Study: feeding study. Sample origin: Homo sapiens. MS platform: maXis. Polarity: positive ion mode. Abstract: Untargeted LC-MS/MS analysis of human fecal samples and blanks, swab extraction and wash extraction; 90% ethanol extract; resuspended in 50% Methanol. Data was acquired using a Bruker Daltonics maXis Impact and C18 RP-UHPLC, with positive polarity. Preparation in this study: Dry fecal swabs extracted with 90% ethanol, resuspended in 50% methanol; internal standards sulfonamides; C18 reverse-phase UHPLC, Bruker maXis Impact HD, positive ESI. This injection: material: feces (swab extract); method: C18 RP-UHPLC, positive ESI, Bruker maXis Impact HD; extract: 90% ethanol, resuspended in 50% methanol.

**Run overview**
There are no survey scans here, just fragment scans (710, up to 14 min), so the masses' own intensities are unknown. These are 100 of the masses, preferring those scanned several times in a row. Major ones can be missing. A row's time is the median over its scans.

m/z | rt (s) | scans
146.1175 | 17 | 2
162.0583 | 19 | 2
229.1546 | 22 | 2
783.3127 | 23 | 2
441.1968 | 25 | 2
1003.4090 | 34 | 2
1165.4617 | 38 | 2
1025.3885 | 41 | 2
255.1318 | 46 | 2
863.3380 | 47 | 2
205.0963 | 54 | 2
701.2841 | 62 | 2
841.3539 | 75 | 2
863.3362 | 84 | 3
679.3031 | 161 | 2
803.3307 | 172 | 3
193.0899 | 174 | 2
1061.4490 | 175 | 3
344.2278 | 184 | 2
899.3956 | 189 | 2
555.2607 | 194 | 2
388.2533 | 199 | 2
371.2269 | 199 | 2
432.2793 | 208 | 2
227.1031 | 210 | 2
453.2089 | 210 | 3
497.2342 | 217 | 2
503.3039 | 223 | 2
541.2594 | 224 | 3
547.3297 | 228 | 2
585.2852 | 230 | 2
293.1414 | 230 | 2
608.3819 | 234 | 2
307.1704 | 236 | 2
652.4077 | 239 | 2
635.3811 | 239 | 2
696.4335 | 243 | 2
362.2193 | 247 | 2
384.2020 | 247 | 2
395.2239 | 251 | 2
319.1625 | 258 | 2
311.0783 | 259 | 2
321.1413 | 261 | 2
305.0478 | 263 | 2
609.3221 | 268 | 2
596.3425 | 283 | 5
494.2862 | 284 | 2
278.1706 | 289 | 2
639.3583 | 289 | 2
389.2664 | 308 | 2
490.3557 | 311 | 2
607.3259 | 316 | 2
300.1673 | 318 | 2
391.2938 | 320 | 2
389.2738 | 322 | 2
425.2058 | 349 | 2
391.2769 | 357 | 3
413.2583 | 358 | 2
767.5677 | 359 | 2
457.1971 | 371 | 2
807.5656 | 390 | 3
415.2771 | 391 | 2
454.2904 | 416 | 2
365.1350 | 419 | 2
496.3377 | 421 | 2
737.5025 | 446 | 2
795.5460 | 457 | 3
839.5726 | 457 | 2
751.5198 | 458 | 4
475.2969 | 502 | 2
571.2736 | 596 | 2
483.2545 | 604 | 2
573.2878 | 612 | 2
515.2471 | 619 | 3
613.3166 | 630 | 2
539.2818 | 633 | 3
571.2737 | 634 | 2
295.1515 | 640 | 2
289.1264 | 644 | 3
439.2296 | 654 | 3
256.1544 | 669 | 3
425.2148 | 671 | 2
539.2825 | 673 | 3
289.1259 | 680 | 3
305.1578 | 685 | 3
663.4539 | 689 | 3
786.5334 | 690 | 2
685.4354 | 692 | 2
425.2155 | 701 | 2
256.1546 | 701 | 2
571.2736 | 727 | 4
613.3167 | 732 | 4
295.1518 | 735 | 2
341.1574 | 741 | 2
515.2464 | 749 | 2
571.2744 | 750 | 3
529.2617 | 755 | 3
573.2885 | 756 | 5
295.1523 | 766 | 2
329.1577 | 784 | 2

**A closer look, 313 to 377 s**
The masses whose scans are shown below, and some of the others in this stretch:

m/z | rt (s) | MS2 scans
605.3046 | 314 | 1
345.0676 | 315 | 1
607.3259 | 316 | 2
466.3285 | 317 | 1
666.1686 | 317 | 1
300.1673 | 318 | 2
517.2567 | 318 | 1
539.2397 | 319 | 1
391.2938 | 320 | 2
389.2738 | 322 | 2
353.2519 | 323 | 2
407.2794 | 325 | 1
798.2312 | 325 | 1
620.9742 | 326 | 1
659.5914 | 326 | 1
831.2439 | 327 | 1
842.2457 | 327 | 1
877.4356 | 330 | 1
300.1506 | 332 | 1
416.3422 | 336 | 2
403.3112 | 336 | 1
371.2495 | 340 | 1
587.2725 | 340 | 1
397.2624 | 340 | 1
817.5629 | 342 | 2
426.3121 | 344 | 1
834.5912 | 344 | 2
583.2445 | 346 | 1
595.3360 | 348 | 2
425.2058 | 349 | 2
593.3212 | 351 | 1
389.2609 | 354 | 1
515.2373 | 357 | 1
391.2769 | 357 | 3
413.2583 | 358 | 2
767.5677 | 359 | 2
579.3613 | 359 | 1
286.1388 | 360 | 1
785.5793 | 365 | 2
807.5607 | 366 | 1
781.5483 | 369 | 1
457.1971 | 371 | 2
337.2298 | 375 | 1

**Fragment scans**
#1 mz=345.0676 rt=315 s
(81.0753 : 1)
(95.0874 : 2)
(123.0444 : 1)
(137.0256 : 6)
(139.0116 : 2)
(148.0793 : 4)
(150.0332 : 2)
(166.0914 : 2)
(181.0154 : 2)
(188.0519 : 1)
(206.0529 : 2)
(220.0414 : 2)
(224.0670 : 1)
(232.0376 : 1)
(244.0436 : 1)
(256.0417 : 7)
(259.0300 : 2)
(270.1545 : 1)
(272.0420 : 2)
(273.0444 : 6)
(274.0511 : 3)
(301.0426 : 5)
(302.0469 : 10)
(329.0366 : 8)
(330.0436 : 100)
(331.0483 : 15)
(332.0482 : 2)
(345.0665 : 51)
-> Formula candidates: C11H13N4O9+ 0.14; C17H11F2N2O4+ 0.10.

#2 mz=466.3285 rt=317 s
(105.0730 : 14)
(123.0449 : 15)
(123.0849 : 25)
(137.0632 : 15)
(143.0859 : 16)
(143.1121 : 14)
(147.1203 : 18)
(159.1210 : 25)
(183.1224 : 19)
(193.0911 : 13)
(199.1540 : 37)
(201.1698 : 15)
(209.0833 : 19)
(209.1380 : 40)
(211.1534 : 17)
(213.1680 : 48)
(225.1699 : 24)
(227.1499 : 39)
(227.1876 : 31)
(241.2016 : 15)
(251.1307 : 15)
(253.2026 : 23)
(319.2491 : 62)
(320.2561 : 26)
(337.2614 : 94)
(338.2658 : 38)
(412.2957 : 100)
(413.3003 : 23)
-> Precursor loses 3 H2O to 412.2957.

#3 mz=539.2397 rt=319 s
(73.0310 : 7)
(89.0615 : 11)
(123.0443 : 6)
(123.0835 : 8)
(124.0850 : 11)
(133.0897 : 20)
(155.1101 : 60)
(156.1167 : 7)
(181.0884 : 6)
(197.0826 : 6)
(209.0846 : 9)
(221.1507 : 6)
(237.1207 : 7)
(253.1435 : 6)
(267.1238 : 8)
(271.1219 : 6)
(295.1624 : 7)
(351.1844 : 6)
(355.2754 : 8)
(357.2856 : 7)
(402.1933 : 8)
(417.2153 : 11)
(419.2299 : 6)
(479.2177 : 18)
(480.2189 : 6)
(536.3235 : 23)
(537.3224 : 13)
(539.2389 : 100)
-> Precursor loses C2H4O2 to 479.2177. Fragments with one fitting formula: 89.0615 C4H9O2+.

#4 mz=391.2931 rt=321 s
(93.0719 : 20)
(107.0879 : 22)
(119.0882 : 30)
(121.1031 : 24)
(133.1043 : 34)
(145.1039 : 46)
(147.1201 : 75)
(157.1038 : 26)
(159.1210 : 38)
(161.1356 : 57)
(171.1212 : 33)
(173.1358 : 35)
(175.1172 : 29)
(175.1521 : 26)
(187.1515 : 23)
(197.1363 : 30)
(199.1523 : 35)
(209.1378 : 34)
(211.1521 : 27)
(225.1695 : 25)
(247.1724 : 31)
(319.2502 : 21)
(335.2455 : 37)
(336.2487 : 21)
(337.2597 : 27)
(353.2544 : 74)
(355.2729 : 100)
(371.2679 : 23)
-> Precursor loses 2 H2O to 355.2729, 3 H2O to 337.2597.

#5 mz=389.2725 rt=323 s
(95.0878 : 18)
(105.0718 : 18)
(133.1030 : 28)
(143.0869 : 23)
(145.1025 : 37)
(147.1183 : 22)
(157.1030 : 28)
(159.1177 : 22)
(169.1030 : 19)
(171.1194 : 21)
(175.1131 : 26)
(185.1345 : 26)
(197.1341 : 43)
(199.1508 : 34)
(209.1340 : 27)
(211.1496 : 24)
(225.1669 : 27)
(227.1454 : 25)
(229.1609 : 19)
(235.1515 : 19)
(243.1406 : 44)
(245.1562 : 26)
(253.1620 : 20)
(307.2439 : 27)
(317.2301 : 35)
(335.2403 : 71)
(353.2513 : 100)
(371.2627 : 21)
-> [M+H-H2O]+ of C24H38O5; best candidate, uncertain: 3-alpha-7-beta-12-keto, CC(CCC(=O)O)C1CCC2C3C(O)CC4CC(O)CCC4(C)C3CC(=O)C12C.
Peak formulas, by exact mass: 143.0869: C11H11+; 145.1025: C11H13+; 147.1183: C11H15+; 159.1177: C12H15+; 175.1131: C12H15O+; 185.1345: C14H17+; 197.1341: C15H17+; 209.1340: C16H17+; 211.1496: C16H19+; 227.1454: C16H19O+; 229.1609: C16H21O+; 243.1406: C16H19O2+; 245.1562: C16H21O2+; 307.2439: C23H31+; 335.2403: C24H31O+ (loss of 3 H2O); 353.2513: C24H33O2+ (loss of 2 H2O)
Candidates, with the chance of each: 3-alpha-7-beta-12-keto, CC(CCC(=O)O)C1CCC2C3C(O)CC4CC(O)CCC4(C)C3CC(=O)C12C as [M+H-H2O]+ (0.51); 3alpha-Hydroxy-12-oxo-5beta-chol-8(14)-en-24-oic Acid, CC(CCC(=O)O)C1CCC2=C3CCC4CC(O)CCC4(C)C3CC(=O)C21C as [M+H]+ (0.09); none of these (0.40)

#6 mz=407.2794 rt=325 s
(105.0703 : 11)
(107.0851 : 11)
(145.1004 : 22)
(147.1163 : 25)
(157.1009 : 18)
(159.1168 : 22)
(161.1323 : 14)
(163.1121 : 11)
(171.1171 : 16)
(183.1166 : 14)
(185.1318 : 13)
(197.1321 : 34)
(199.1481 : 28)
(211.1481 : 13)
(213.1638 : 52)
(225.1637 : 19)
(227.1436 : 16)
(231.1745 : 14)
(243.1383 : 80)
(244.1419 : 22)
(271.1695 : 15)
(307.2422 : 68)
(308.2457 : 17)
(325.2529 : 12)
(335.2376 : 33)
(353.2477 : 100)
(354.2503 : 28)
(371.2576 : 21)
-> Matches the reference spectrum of 3-alpha-7-beta-12-keto. Formula C24H38O5, ion [M+H]+, structure CC(CCC(=O)O)C1CCC2C3C(O)CC4CC(O)CCC4(C)C3CC(=O)C12C.
Peak formulas, by exact mass: 105.0703: C8H9+; 107.0851: C8H11+; 145.1004: C11H13+; 147.1163: C11H15+; 157.1009: C12H13+; 159.1168: C12H15+; 161.1323: C12H17+; 163.1121: C11H15O+; 171.1171: C13H15+; 183.1166: C14H15+; 185.1318: C14H17+; 197.1321: C15H17+; 199.1481: C15H19+; 211.1481: C16H19+; 213.1638: C16H21+; 231.1745: C16H23O+; 307.2422: C23H31+; 325.2529: C23H33O+; 335.2376: C24H31O+; 353.2477: C24H33O2+ (loss of 3 H2O); 371.2576: C24H35O3+ (loss of 2 H2O)

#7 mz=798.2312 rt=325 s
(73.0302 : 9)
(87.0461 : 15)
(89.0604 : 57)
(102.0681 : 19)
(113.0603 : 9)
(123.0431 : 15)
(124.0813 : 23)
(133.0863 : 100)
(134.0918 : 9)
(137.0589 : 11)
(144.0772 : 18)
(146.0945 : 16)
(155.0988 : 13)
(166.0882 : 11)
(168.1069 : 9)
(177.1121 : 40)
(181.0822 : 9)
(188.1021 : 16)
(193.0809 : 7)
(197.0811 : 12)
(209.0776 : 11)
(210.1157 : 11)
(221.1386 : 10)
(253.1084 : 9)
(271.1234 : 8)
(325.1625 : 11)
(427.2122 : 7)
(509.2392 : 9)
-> Fragments with one fitting formula: 89.0604 C4H9O2+, 73.0302 C3H5O2+.

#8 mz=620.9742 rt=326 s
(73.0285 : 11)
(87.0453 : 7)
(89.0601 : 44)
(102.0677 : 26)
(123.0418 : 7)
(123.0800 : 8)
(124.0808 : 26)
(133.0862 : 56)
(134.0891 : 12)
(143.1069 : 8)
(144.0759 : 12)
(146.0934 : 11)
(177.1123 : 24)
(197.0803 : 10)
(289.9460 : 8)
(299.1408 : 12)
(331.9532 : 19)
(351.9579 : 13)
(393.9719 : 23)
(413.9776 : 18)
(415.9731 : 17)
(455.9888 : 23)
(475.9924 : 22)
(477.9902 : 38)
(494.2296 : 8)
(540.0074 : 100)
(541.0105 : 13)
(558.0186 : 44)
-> Likely inorganic or metal-containing ion. This scan alone may not settle the call.

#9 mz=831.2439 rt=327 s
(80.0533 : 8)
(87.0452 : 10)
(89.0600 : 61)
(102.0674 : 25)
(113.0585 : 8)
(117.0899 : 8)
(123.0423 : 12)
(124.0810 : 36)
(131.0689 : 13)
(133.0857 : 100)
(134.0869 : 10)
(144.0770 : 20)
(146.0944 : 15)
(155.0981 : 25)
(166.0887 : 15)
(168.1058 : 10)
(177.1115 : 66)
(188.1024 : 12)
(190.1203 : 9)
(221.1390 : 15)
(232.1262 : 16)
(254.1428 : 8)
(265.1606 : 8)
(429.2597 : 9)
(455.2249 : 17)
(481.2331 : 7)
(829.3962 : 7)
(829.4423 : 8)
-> Fragments with one fitting formula: 89.0600 C4H9O2+, 87.0452 C4H7O2+.

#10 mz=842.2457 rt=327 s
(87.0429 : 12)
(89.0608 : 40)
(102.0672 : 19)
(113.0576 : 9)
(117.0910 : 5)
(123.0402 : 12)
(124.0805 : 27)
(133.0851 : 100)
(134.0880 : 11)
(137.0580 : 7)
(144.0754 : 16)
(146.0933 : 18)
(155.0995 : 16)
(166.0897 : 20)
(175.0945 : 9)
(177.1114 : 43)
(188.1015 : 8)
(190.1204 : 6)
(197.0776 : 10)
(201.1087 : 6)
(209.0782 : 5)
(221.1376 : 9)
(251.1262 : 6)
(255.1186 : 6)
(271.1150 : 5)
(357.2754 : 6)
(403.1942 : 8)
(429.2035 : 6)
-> Fragments with one fitting formula: 89.0608 C4H9O2+, 87.0429 C4H7O2+.

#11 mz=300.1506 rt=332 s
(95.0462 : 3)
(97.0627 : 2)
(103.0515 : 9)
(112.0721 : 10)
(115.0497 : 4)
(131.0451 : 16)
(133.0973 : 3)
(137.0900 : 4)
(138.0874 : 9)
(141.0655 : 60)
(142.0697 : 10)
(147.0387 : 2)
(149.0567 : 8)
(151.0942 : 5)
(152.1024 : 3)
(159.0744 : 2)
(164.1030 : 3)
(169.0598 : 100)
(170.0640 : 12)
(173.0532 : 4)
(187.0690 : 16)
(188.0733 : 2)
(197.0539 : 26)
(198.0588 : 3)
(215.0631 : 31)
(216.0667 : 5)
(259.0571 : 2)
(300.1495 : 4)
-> Unassigned.

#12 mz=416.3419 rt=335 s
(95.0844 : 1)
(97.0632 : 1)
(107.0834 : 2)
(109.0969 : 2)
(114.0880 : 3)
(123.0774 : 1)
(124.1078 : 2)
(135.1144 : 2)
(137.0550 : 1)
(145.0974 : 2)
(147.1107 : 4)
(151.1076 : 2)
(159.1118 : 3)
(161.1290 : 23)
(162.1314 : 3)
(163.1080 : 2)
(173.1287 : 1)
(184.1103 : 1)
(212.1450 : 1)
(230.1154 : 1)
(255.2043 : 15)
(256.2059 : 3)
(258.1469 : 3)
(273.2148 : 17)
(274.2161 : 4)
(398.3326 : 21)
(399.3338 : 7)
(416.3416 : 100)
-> Precursor loses H2O to 398.3326. Fragments with one fitting formula: 147.1107 C6H15N2O2+.

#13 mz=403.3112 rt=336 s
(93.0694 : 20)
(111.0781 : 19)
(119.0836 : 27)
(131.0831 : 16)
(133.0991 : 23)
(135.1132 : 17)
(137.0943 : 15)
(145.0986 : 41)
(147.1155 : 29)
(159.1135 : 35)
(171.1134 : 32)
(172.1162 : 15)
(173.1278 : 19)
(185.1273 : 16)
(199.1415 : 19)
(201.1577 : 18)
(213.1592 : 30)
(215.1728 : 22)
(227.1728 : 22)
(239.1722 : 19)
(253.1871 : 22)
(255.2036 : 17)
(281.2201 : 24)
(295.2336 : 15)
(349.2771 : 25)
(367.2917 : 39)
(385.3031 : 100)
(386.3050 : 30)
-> Precursor loses H2O to 385.3031, 2 H2O to 367.2917, 3 H2O to 349.2771.

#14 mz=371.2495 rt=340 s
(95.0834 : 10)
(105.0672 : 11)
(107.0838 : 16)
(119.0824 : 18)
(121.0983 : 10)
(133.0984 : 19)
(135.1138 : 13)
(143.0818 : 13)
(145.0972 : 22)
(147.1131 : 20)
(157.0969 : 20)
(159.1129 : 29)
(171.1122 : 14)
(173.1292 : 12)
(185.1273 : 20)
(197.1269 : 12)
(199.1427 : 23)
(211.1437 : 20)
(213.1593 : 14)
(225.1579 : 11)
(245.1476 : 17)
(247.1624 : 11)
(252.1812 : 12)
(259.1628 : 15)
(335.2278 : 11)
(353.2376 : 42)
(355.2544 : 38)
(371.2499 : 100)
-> Precursor loses H2O to 353.2376, 2 H2O to 335.2278.

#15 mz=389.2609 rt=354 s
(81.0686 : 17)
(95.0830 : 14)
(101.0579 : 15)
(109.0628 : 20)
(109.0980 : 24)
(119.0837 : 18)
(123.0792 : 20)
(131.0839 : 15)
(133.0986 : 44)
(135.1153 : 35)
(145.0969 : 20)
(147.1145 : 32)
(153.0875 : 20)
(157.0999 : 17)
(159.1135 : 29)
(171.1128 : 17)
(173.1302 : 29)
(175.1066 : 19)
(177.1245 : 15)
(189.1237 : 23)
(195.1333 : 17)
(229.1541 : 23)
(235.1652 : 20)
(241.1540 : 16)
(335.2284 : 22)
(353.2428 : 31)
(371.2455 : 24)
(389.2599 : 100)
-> Precursor loses 2 H2O to 353.2428, 3 H2O to 335.2284.

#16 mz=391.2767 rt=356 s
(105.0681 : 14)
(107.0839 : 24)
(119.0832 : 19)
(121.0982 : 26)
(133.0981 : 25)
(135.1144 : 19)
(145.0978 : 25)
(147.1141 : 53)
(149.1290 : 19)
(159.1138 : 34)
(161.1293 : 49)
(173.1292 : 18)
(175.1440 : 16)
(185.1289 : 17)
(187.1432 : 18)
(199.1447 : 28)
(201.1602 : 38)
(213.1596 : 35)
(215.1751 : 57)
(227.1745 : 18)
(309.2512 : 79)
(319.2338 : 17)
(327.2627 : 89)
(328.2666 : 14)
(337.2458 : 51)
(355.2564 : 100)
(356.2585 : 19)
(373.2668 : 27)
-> Formula candidates: C19H39N2O6+ 0.41. Precursor loses H2O to 373.2668, 2 H2O to 355.2564, 3 H2O to 337.2458, CH2O2 + H2O to 327.2627.

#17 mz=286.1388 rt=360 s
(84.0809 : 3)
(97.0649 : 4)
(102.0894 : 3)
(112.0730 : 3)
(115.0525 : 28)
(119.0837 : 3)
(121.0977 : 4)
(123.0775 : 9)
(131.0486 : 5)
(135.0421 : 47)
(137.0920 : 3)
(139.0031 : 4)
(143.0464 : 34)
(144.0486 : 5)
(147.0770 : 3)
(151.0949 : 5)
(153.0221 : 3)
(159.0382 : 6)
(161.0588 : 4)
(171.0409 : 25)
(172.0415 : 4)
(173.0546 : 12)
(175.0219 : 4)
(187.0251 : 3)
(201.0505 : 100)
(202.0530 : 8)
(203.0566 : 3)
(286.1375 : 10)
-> Formula candidates: C12H20N3O5+ 0.31.

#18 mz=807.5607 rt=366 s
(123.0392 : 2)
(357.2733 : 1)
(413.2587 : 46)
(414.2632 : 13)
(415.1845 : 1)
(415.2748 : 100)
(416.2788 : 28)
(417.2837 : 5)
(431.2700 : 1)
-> Composition C48H80NaO8+; not identified further. Much of the strong signal is not assigned to this ion.

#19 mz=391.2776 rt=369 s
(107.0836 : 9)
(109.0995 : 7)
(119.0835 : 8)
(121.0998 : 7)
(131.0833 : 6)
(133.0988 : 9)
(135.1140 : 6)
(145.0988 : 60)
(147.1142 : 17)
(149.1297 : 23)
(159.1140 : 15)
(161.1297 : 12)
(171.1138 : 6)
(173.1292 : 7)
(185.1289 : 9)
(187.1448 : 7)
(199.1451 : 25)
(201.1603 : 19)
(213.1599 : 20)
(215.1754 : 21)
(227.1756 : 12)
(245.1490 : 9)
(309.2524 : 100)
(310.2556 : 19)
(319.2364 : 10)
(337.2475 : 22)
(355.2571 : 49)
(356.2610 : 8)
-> Formula candidates: C19H39N2O6+ 0.62. Top candidate: [M+H]+ of C19H38N2O6. Under C19H39N2O6+: assigned product ions: 355.2571 C19H35N2O4+, 337.2475 C19H33N2O3+, 319.2364 C19H31N2O2+, 309.2524 C18H33N2O2+, 245.1490 C11H21N2O4+, 227.1756 C12H23N2O2+, 215.1754 C11H23N2O2+, 213.1599 C11H21N2O2+, 201.1603 C10H21N2O2+, 199.1451 C10H19N2O2+, 187.1448 C9H19N2O2+, 185.1289 C9H17N2O2+, 173.1292 C8H17N2O2+, 171.1138 C8H15N2O2+, 161.1297 C7H17N2O2+, 159.1140 C7H15N2O2+, 149.1297 C6H17N2O2+, 147.1142 C6H15N2O2+, 145.0988 C6H13N2O2+, 135.1140 C5H15N2O2+, 133.0988 C5H13N2O2+, 131.0833 C5H11N2O2+, 121.0998 C9H13+, 119.0835 C9H11+, 109.0995 C8H13+, 107.0836 C8H11+. Precursor loses 2 H2O to 355.2571, 3 H2O to 337.2475.

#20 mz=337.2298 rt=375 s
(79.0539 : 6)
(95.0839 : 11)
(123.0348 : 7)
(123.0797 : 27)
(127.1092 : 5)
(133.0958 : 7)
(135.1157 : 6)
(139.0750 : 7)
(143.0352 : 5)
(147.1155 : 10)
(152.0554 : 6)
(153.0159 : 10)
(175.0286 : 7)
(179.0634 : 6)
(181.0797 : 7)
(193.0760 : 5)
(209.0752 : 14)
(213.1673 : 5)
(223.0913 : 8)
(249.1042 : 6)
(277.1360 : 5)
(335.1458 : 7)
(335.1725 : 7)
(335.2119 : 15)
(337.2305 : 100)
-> Ion formula probably C18H34NaO4+. This ion alone may not settle the call.

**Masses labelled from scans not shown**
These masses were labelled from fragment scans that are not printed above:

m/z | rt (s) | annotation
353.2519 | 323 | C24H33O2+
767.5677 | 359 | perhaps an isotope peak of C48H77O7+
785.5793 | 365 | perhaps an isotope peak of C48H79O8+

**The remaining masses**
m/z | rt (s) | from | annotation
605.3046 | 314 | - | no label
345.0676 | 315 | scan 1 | no label
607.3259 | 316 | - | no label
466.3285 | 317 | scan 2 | no label
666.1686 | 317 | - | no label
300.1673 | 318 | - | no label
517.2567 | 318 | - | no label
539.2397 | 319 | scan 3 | no label
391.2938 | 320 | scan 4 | no label
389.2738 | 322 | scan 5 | tentatively 3-alpha-7-beta-12-keto, C24H38O5 [M+H-H2O]+
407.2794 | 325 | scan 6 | putatively 3-alpha-7-beta-12-keto, C24H38O5 [M+H]+
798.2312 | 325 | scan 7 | no label
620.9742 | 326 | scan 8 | probably an inorganic or metal-containing ion
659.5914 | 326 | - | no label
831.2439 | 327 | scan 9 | no label
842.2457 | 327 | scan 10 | no label
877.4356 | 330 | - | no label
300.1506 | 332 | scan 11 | no label
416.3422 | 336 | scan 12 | no label
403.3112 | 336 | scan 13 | no label
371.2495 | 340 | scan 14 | no label
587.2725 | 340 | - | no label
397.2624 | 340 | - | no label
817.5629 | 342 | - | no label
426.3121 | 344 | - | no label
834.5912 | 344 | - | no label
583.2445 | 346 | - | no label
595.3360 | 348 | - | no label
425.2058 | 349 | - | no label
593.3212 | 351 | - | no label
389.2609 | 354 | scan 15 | no label
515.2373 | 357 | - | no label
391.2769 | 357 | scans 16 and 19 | no label
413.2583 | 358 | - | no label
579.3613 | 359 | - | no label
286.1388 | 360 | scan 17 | no label
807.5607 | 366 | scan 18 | probably C48H80NaO8+ (the spectrum may be mixed)
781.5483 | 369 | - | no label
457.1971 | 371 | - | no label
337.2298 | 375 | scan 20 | tentatively C18H34NaO4+